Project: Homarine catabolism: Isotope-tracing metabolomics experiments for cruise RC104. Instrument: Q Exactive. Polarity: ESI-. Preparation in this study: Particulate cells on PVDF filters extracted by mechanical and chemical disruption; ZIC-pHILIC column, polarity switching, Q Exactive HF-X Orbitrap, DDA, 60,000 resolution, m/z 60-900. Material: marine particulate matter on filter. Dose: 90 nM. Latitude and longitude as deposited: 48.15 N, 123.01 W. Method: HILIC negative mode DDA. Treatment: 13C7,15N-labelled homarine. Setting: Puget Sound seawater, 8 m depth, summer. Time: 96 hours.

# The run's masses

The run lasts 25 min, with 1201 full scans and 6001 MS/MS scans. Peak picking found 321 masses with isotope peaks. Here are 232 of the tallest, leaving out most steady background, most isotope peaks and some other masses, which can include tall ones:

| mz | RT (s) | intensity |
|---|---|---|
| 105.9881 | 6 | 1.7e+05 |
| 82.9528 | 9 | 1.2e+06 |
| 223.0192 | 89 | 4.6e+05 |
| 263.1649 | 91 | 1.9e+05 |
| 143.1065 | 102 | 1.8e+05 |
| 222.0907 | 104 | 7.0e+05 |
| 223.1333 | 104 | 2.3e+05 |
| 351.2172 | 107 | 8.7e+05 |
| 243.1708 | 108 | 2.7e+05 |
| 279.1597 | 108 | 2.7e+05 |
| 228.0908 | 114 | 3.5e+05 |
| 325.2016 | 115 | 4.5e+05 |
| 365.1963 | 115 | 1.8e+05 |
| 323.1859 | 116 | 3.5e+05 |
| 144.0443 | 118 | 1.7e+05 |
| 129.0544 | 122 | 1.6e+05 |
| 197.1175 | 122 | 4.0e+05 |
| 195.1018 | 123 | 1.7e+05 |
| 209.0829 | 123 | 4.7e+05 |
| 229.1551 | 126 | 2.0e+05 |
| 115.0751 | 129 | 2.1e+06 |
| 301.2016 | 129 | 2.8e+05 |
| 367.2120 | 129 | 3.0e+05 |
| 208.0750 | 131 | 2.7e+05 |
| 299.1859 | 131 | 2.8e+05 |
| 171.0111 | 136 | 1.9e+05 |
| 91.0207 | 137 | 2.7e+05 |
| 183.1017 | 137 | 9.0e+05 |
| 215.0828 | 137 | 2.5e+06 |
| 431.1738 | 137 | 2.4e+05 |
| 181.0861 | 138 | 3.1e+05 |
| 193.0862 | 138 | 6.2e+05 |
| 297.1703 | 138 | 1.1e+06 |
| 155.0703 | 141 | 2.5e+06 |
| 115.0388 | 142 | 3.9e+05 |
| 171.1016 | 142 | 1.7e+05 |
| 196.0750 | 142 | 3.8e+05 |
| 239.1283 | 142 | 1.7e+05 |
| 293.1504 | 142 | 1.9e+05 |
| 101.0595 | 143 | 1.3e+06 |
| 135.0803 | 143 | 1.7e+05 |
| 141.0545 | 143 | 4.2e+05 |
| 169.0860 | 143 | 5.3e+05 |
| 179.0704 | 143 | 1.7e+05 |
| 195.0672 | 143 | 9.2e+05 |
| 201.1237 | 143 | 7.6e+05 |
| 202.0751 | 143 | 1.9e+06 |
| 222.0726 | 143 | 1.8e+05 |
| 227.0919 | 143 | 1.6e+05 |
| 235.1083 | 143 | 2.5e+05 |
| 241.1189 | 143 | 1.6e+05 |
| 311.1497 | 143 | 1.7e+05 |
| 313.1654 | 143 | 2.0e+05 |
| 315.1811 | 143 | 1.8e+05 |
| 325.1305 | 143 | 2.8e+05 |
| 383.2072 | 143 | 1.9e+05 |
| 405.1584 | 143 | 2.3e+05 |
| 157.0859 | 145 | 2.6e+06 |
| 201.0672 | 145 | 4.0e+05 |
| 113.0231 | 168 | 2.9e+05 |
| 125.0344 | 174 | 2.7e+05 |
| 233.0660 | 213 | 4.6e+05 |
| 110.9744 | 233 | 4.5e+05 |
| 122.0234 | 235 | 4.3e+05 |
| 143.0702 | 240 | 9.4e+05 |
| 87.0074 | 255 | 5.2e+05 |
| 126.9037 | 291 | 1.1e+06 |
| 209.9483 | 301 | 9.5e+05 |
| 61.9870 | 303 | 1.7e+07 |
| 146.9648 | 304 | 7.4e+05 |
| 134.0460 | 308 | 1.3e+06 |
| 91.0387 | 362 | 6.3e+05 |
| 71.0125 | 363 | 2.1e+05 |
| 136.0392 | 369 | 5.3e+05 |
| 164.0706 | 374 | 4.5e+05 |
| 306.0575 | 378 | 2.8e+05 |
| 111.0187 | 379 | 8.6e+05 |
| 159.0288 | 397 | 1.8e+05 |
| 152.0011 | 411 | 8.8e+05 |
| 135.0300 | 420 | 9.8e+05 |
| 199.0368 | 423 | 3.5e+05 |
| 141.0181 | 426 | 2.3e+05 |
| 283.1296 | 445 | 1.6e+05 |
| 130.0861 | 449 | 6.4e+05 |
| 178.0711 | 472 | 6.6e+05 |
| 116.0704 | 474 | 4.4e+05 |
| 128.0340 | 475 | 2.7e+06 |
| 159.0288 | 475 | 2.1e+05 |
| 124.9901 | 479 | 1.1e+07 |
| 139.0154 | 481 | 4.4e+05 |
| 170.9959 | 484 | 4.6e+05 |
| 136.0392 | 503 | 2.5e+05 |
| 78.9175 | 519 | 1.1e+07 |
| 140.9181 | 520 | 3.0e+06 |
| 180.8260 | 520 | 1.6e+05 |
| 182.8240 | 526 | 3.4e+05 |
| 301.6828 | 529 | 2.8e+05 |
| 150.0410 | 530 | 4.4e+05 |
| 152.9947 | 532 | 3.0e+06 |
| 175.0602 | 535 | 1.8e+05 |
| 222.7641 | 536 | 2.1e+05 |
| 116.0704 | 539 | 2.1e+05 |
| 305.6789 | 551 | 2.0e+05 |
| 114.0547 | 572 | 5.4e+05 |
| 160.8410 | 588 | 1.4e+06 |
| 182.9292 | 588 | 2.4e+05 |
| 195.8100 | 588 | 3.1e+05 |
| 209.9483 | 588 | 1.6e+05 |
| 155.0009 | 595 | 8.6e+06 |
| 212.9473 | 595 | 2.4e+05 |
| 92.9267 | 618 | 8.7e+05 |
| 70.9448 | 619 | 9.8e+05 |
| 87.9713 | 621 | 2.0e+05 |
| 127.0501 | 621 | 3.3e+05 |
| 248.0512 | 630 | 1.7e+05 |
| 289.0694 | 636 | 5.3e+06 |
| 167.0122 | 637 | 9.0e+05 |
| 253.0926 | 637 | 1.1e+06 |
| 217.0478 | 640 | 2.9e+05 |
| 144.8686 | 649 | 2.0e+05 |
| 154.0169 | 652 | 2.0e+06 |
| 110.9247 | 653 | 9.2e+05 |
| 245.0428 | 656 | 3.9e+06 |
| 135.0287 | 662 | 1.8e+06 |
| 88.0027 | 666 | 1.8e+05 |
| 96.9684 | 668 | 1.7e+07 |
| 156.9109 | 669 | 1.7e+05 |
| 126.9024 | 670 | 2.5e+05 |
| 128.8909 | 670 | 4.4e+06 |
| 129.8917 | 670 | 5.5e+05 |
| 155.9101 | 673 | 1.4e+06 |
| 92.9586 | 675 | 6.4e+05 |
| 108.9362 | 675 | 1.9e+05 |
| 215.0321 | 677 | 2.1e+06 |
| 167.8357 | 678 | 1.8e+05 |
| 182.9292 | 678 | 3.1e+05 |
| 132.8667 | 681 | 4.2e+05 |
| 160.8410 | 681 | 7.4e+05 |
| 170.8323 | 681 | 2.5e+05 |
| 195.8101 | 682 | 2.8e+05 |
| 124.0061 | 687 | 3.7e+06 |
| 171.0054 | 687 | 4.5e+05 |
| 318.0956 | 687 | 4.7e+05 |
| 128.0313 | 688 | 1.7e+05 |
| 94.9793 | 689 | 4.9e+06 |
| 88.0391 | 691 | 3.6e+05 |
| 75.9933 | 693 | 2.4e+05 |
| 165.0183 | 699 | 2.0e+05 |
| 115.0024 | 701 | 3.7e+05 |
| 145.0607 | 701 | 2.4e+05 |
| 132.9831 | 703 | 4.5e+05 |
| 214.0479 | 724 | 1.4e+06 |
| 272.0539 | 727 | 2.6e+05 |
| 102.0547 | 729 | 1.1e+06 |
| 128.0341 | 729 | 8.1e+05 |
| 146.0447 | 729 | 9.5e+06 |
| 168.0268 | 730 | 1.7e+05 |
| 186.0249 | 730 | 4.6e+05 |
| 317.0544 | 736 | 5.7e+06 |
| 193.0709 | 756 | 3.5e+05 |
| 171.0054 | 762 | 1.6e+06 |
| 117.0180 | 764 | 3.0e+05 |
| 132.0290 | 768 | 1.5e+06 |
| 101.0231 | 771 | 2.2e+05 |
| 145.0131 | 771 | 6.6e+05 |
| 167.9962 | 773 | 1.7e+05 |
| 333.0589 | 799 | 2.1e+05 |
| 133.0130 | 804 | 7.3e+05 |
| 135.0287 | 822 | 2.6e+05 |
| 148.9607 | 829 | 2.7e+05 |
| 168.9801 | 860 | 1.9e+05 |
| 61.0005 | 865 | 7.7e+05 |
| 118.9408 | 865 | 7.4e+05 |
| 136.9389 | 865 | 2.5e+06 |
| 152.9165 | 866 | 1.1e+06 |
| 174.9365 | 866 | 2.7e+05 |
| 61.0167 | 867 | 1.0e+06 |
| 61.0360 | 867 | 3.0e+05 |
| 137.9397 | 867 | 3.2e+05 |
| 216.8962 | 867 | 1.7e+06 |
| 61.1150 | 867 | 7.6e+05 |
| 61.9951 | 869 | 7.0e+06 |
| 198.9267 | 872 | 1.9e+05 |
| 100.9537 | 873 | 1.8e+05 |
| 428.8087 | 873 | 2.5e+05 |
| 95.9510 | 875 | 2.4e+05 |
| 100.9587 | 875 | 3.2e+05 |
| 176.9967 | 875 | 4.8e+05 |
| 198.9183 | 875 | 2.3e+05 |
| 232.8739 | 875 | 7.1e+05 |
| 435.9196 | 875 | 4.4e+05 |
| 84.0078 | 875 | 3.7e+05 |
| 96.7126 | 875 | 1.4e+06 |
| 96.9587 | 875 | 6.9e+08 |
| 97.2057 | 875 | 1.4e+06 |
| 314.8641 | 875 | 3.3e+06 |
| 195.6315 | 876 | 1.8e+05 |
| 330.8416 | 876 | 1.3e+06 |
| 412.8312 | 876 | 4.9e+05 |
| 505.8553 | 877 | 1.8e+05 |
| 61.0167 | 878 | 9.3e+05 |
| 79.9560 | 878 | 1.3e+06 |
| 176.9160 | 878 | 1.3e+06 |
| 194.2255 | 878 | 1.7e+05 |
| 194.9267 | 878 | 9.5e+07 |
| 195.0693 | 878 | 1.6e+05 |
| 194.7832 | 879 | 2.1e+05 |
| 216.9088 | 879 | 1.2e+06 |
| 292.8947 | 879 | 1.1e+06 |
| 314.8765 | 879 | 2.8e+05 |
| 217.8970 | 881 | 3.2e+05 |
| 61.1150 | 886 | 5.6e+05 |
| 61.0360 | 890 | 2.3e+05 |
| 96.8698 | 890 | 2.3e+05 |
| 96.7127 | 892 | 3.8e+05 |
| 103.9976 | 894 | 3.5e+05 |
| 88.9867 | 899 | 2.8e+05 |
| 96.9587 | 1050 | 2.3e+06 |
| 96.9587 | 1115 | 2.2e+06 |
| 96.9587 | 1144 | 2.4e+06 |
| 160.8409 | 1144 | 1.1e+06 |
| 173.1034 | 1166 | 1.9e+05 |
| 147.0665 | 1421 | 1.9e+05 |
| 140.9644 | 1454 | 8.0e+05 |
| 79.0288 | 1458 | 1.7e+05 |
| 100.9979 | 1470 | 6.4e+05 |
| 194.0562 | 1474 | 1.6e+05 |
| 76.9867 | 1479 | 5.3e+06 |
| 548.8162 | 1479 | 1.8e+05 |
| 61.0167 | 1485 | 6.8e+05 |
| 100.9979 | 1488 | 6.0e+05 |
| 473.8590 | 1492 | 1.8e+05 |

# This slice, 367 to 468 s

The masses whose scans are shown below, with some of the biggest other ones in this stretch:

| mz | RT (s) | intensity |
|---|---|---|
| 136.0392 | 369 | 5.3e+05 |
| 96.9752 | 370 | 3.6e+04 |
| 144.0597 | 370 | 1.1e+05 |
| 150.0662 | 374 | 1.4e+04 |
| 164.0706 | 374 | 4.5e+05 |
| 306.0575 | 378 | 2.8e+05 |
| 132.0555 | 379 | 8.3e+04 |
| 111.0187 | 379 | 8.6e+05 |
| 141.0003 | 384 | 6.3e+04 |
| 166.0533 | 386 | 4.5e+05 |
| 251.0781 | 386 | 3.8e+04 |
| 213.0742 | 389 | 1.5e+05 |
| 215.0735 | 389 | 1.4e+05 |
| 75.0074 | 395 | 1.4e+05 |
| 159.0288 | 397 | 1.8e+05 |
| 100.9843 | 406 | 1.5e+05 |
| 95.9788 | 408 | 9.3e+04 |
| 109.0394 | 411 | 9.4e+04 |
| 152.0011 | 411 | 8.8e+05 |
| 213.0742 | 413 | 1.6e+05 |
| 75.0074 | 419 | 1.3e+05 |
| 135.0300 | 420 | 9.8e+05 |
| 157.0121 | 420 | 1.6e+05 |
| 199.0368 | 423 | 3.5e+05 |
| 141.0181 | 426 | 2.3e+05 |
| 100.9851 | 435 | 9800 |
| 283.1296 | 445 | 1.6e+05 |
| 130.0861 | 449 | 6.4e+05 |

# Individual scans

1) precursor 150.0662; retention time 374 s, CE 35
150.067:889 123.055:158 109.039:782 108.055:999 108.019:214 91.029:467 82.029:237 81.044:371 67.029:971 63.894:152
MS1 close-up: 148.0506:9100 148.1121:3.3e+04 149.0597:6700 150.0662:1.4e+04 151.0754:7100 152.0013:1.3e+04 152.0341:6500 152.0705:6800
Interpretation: Ranked ion formulas (unconfirmed): C7H8N3O- 0.74. Top candidate: [M-H]- of C7H9N3O. Assuming C7H8N3O-: fragment formulas: 123.055 C6H7N2O-, 109.039 C5H5N2O-, 108.055 C5H6N3-, 108.019 C4H2N3O-, 91.029 C5H3N2-, 82.029 C4H4NO-, 81.044 C4H5N2-, 67.029 C3H3N2-. Precursor loses HCN to 123.055, C2H2O to 108.055, C3H6 to 108.019.

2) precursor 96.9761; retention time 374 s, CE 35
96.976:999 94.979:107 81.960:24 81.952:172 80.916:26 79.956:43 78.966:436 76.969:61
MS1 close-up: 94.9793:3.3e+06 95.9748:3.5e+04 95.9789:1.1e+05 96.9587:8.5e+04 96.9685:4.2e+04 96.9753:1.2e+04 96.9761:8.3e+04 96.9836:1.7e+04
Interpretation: Likely inorganic or metal-containing ion. The spectrum may be mixed.

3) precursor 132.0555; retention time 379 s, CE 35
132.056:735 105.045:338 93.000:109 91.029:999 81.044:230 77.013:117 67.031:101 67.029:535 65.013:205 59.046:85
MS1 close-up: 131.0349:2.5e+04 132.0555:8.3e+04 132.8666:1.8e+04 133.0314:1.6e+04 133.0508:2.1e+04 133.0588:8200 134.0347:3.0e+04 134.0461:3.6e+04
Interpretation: Precursor loses HCN to 105.045. Low-mass fragments fit 105.045 C6H5N2-, 91.029 C5H3N2-.

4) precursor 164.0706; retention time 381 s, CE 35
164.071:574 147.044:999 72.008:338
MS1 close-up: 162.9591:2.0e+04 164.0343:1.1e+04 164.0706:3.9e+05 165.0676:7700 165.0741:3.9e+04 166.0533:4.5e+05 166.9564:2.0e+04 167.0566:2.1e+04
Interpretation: Best structure, with high confidence: Phenylalanine, NC(Cc1ccccc1)C(=O)O (C9H11NO2, [M-H]-).
Candidates for C9H11NO2 [M-H]-, with the chance of each:
Phenylalanine, NC(Cc1ccccc1)C(=O)O: 97%
none of these: 3%
Peaks:
72.008 = C2H2NO2- (C7H8 lost)
147.044 = C9H7O2- (NH3 lost)
164.071 = C9H10NO2- (precursor)

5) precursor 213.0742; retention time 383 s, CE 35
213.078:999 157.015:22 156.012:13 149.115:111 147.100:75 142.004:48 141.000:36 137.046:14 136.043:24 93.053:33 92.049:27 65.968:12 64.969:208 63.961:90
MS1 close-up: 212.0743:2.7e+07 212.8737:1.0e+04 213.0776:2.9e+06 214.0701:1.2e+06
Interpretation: Low-mass fragments fit 92.049 C6H6N-. The spectrum may be mixed.

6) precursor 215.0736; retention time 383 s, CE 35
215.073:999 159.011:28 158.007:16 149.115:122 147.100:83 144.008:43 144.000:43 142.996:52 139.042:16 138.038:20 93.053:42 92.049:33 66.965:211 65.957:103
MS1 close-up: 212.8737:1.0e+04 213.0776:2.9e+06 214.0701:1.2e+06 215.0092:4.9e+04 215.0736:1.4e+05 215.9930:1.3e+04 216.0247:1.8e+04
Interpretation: Precursor loses C4H8 to 159.011.

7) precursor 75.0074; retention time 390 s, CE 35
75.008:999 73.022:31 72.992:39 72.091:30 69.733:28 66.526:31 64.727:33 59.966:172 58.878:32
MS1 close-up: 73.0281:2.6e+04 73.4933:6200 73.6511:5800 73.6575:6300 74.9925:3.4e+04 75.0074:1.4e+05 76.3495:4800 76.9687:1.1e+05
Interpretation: Likely inorganic or metal-containing ion. This scan alone may not settle the call.

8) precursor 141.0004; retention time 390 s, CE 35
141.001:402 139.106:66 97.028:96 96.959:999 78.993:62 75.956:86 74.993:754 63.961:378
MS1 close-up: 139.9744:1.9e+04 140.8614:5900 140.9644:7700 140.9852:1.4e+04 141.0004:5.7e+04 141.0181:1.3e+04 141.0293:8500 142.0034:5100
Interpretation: Likely inorganic or metal-containing ion.

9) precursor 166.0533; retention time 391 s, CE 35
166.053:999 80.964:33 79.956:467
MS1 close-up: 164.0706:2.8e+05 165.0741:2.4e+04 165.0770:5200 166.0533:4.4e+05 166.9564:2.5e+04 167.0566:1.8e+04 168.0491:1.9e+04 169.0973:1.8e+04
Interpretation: Likely inorganic or metal-containing ion. This scan alone may not settle the call.

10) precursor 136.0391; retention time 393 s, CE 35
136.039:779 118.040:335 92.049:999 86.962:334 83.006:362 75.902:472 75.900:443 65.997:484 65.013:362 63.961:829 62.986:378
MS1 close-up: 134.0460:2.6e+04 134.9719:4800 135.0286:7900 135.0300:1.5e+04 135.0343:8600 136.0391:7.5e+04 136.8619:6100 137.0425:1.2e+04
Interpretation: Tentative composition C7H6NO2-.

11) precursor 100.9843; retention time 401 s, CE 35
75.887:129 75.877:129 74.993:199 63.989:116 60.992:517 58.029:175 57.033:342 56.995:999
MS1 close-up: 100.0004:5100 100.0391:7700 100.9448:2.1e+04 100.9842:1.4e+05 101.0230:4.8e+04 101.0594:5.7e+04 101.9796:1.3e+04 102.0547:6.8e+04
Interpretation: Precursor loses CO2 to 56.995.

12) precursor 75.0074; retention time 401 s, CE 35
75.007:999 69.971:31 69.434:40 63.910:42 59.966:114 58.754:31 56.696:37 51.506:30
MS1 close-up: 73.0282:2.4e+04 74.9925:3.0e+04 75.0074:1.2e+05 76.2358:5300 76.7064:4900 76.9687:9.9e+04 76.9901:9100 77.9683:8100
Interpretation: Likely inorganic or metal-containing ion. This scan alone may not settle the call.

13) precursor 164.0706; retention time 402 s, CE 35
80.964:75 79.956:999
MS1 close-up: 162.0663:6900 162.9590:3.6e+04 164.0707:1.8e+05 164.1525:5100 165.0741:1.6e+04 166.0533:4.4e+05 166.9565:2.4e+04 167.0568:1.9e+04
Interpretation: Composition C9H10NO2-; not identified further. This scan alone may not settle the call. Much of the strong signal is not assigned to this ion.

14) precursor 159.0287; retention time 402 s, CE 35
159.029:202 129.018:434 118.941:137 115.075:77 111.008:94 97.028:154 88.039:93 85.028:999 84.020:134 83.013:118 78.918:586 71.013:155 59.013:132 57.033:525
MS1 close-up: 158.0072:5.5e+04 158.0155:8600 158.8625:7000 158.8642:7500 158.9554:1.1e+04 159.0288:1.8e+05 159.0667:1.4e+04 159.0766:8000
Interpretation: C6H7O5-; most likely C6H8O5 as [M-H]-. No structure assigned.
Peaks:
57.033 = C3H5O-
59.013 = C2H3O2-
71.013 = C3H3O2- (C3H4O3 lost)
83.013 = C4H3O2- (C2H4O3 lost)
85.028 = C4H5O2- (C2H2O3 lost)
97.028 = C5H5O2- (CH2O3 lost)
111.008 = C5H3O3- (CH4O2 lost)
129.018 = C5H5O4- (CH2O lost)
159.029 = C6H7O5- (precursor)

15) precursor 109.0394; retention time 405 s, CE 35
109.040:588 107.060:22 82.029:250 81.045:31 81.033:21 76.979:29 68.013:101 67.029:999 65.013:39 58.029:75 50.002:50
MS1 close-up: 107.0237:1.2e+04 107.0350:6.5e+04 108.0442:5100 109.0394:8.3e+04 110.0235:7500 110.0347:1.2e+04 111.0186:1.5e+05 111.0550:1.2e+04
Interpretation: Precursor loses HCN to 82.029, C2H2O to 67.029. Low-mass fragments fit 82.029 C4H4NO-, 68.013 C3H2NO-, 67.029 C3H3N2-.

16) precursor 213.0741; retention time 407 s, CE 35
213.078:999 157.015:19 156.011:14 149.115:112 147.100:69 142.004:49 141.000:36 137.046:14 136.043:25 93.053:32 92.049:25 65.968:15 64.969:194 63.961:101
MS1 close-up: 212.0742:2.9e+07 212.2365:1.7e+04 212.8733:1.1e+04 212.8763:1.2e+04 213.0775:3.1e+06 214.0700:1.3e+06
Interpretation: Low-mass fragments fit 92.049 C6H6N-. The spectrum may be mixed.

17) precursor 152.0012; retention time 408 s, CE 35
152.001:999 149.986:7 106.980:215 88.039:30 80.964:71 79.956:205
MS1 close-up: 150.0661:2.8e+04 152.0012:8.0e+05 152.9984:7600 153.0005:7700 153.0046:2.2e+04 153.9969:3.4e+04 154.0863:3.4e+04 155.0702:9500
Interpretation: C3H6NO4S-; most likely C3H7NO4S as [M-H]-. No structure assigned. Class: Organic sulfonic acids and derivatives.
Candidates for C3H7NO4S [M-H]-, with the chance of each:
2-formamidoethanesulfonic acid, O=CNCCS(=O)(=O)O (in silico): 19%
none of these: 81%
Peaks:
80.964 = HO3S- (C3H5NO lost)
88.039 = C3H6NO2- (O2S lost)
106.980 = C2H3O3S- (CH3NO lost)
152.001 = C3H6NO4S- (precursor)

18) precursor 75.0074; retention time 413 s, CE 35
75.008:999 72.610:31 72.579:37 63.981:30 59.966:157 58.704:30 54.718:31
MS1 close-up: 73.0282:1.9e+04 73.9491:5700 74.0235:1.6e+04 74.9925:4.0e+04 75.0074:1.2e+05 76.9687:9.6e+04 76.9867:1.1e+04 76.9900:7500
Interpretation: Likely inorganic or metal-containing ion. This scan alone may not settle the call.

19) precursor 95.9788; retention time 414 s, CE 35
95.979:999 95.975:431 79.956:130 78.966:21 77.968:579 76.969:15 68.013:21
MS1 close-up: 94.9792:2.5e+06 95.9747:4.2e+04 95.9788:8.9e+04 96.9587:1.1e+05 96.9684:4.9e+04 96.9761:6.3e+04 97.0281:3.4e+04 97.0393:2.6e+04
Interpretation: Likely inorganic or metal-containing ion.

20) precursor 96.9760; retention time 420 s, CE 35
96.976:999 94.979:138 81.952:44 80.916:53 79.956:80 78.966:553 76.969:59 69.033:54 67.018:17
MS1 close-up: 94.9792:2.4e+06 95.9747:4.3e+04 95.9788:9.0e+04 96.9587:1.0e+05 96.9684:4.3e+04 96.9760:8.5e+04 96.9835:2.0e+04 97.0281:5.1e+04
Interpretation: Likely inorganic or metal-containing ion. The spectrum may be mixed.

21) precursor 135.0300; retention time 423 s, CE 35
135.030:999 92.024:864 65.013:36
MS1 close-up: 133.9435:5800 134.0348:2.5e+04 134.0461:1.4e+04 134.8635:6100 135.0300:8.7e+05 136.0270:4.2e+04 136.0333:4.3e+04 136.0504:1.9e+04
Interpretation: Composition C5H3N4O-; not identified further.
Peaks:
65.013 = C3HN2- (C2H2N2O lost)
92.024 = C4H2N3- (HNCO lost)
135.030 = C5H3N4O- (precursor)

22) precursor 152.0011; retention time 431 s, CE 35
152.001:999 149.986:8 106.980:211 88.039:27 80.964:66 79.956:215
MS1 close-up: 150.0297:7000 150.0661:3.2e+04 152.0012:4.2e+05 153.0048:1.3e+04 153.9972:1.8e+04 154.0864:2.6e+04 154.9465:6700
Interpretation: C3H6NO4S-; most likely C3H7NO4S as [M-H]-. No structure assigned. Class: Organic sulfonic acids and derivatives.
Candidates for C3H7NO4S [M-H]-, with the chance of each:
2-formamidoethanesulfonic acid, O=CNCCS(=O)(=O)O (in silico): 19%
none of these: 81%
Peaks:
80.964 = HO3S- (C3H5NO lost)
88.039 = C3H6NO2- (O2S lost)
106.980 = C2H3O3S- (CH3NO lost)
152.001 = C3H6NO4S- (precursor)

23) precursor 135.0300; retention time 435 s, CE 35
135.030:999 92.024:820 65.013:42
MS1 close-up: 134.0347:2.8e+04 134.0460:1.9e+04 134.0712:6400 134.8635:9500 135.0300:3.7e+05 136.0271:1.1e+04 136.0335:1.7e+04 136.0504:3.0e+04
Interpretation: Composition C5H3N4O-; not identified further.
Peaks:
65.013 = C3HN2- (C2H2N2O lost)
92.024 = C4H2N3- (HNCO lost)
135.030 = C5H3N4O- (precursor)

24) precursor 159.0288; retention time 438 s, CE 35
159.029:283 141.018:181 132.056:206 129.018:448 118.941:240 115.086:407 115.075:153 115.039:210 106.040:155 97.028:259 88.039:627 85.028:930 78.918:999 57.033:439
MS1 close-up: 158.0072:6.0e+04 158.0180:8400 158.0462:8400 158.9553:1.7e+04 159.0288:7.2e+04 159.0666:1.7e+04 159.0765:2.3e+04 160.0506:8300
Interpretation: C6H7O5-; most likely C6H8O5 as [M-H]-. No structure assigned.

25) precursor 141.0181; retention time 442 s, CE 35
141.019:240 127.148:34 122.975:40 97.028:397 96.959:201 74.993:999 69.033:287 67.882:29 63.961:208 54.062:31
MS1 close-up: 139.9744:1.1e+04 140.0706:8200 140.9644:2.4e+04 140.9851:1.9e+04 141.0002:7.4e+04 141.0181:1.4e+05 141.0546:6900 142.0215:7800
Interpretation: Tentative composition C6H5O4-. This ion alone may not settle the call.

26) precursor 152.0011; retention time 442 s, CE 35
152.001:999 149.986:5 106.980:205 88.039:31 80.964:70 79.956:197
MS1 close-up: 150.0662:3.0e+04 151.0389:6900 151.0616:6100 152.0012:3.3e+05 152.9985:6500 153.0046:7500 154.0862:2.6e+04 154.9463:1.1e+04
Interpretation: C3H6NO4S-; most likely C3H7NO4S as [M-H]-. No structure assigned. Class: Organic sulfonic acids and derivatives.
Candidates for C3H7NO4S [M-H]-, with the chance of each:
2-formamidoethanesulfonic acid, O=CNCCS(=O)(=O)O (in silico): 19%
none of these: 81%
Peaks:
80.964 = HO3S- (C3H5NO lost)
88.039 = C3H6NO2- (O2S lost)
106.980 = C2H3O3S- (CH3NO lost)
152.001 = C3H6NO4S- (precursor)

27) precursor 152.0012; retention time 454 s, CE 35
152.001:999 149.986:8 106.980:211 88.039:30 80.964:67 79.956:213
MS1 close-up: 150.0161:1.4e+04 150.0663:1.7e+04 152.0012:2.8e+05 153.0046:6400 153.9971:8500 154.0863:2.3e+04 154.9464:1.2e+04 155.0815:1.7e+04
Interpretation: C3H6NO4S-; most likely C3H7NO4S as [M-H]-. No structure assigned.
Candidates for C3H7NO4S [M-H]-, with the chance of each:
2-formamidoethanesulfonic acid, O=CNCCS(=O)(=O)O (in silico): 19%
none of these: 81%
Peaks:
80.964 = HO3S- (C3H5NO lost)
88.039 = C3H6NO2- (O2S lost)
106.980 = C2H3O3S- (CH3NO lost)
152.001 = C3H6NO4S- (precursor)

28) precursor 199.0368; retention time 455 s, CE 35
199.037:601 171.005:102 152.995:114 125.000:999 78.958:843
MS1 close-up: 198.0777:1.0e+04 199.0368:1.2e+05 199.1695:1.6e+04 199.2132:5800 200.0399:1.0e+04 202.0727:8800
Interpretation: Ranked ion formulas (unconfirmed): C5H12O6P- 0.82. Top candidate: [M-H]- of C5H13O6P. Assuming C5H12O6P-: peaks explained: 171.005 C3H8O6P-, 152.995 C3H6O5P-, 125.000 C2H6O4P-, 78.958 O3P-.

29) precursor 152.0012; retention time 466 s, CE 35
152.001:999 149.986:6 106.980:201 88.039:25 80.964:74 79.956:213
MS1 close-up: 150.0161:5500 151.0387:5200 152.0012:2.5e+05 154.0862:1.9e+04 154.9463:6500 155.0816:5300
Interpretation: C3H6NO4S-; most likely C3H7NO4S as [M-H]-. No structure assigned.
Candidates for C3H7NO4S [M-H]-, with the chance of each:
2-formamidoethanesulfonic acid, O=CNCCS(=O)(=O)O (in silico): 19%
none of these: 81%
Peaks:
80.964 = HO3S- (C3H5NO lost)
88.039 = C3H6NO2- (O2S lost)
106.980 = C2H3O3S- (CH3NO lost)
152.001 = C3H6NO4S- (precursor)

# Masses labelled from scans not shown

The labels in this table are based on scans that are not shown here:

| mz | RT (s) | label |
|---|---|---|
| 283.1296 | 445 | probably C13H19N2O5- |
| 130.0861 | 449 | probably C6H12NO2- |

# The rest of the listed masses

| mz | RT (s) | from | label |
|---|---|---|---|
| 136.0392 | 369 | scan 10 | tentatively C7H6NO2- |
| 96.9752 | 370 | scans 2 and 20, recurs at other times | probably an inorganic or metal-containing ion (perhaps background, or a peak's tail) |
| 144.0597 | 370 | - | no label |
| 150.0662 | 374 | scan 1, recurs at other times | no label (perhaps background, or a peak's tail) |
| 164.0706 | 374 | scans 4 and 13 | Phenylalanine, C9H11NO2 [M-H]- |
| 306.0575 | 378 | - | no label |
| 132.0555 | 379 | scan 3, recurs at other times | no label (perhaps background, or a peak's tail) |
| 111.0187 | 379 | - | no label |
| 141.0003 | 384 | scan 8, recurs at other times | probably an inorganic or metal-containing ion (perhaps background, or a peak's tail) |
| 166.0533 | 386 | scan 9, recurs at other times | probably an inorganic or metal-containing ion (perhaps background, or a peak's tail) |
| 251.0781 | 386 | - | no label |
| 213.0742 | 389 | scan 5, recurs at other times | no label (perhaps background, or a peak's tail) |
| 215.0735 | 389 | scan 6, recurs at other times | no label (perhaps background, or a peak's tail) |
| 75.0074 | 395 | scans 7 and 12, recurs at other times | probably an inorganic or metal-containing ion (perhaps background, or a peak's tail) |
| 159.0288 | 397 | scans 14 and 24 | probably C6H8O5 [M-H]- |
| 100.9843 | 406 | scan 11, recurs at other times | no label (perhaps background, or a peak's tail) |
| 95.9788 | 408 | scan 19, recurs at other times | probably an inorganic or metal-containing ion (perhaps background, or a peak's tail) |
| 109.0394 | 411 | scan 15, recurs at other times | no label (perhaps background, or a peak's tail) |
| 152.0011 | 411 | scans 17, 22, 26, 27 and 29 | probably C3H7NO4S [M-H]- |
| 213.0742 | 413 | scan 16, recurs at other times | no label (perhaps background, or a peak's tail) |
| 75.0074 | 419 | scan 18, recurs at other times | probably an inorganic or metal-containing ion (perhaps background, or a peak's tail) |
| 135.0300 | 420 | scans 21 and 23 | C5H3N4O- |
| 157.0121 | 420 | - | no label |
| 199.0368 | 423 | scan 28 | no label |
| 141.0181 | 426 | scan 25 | tentatively C6H5O4- |
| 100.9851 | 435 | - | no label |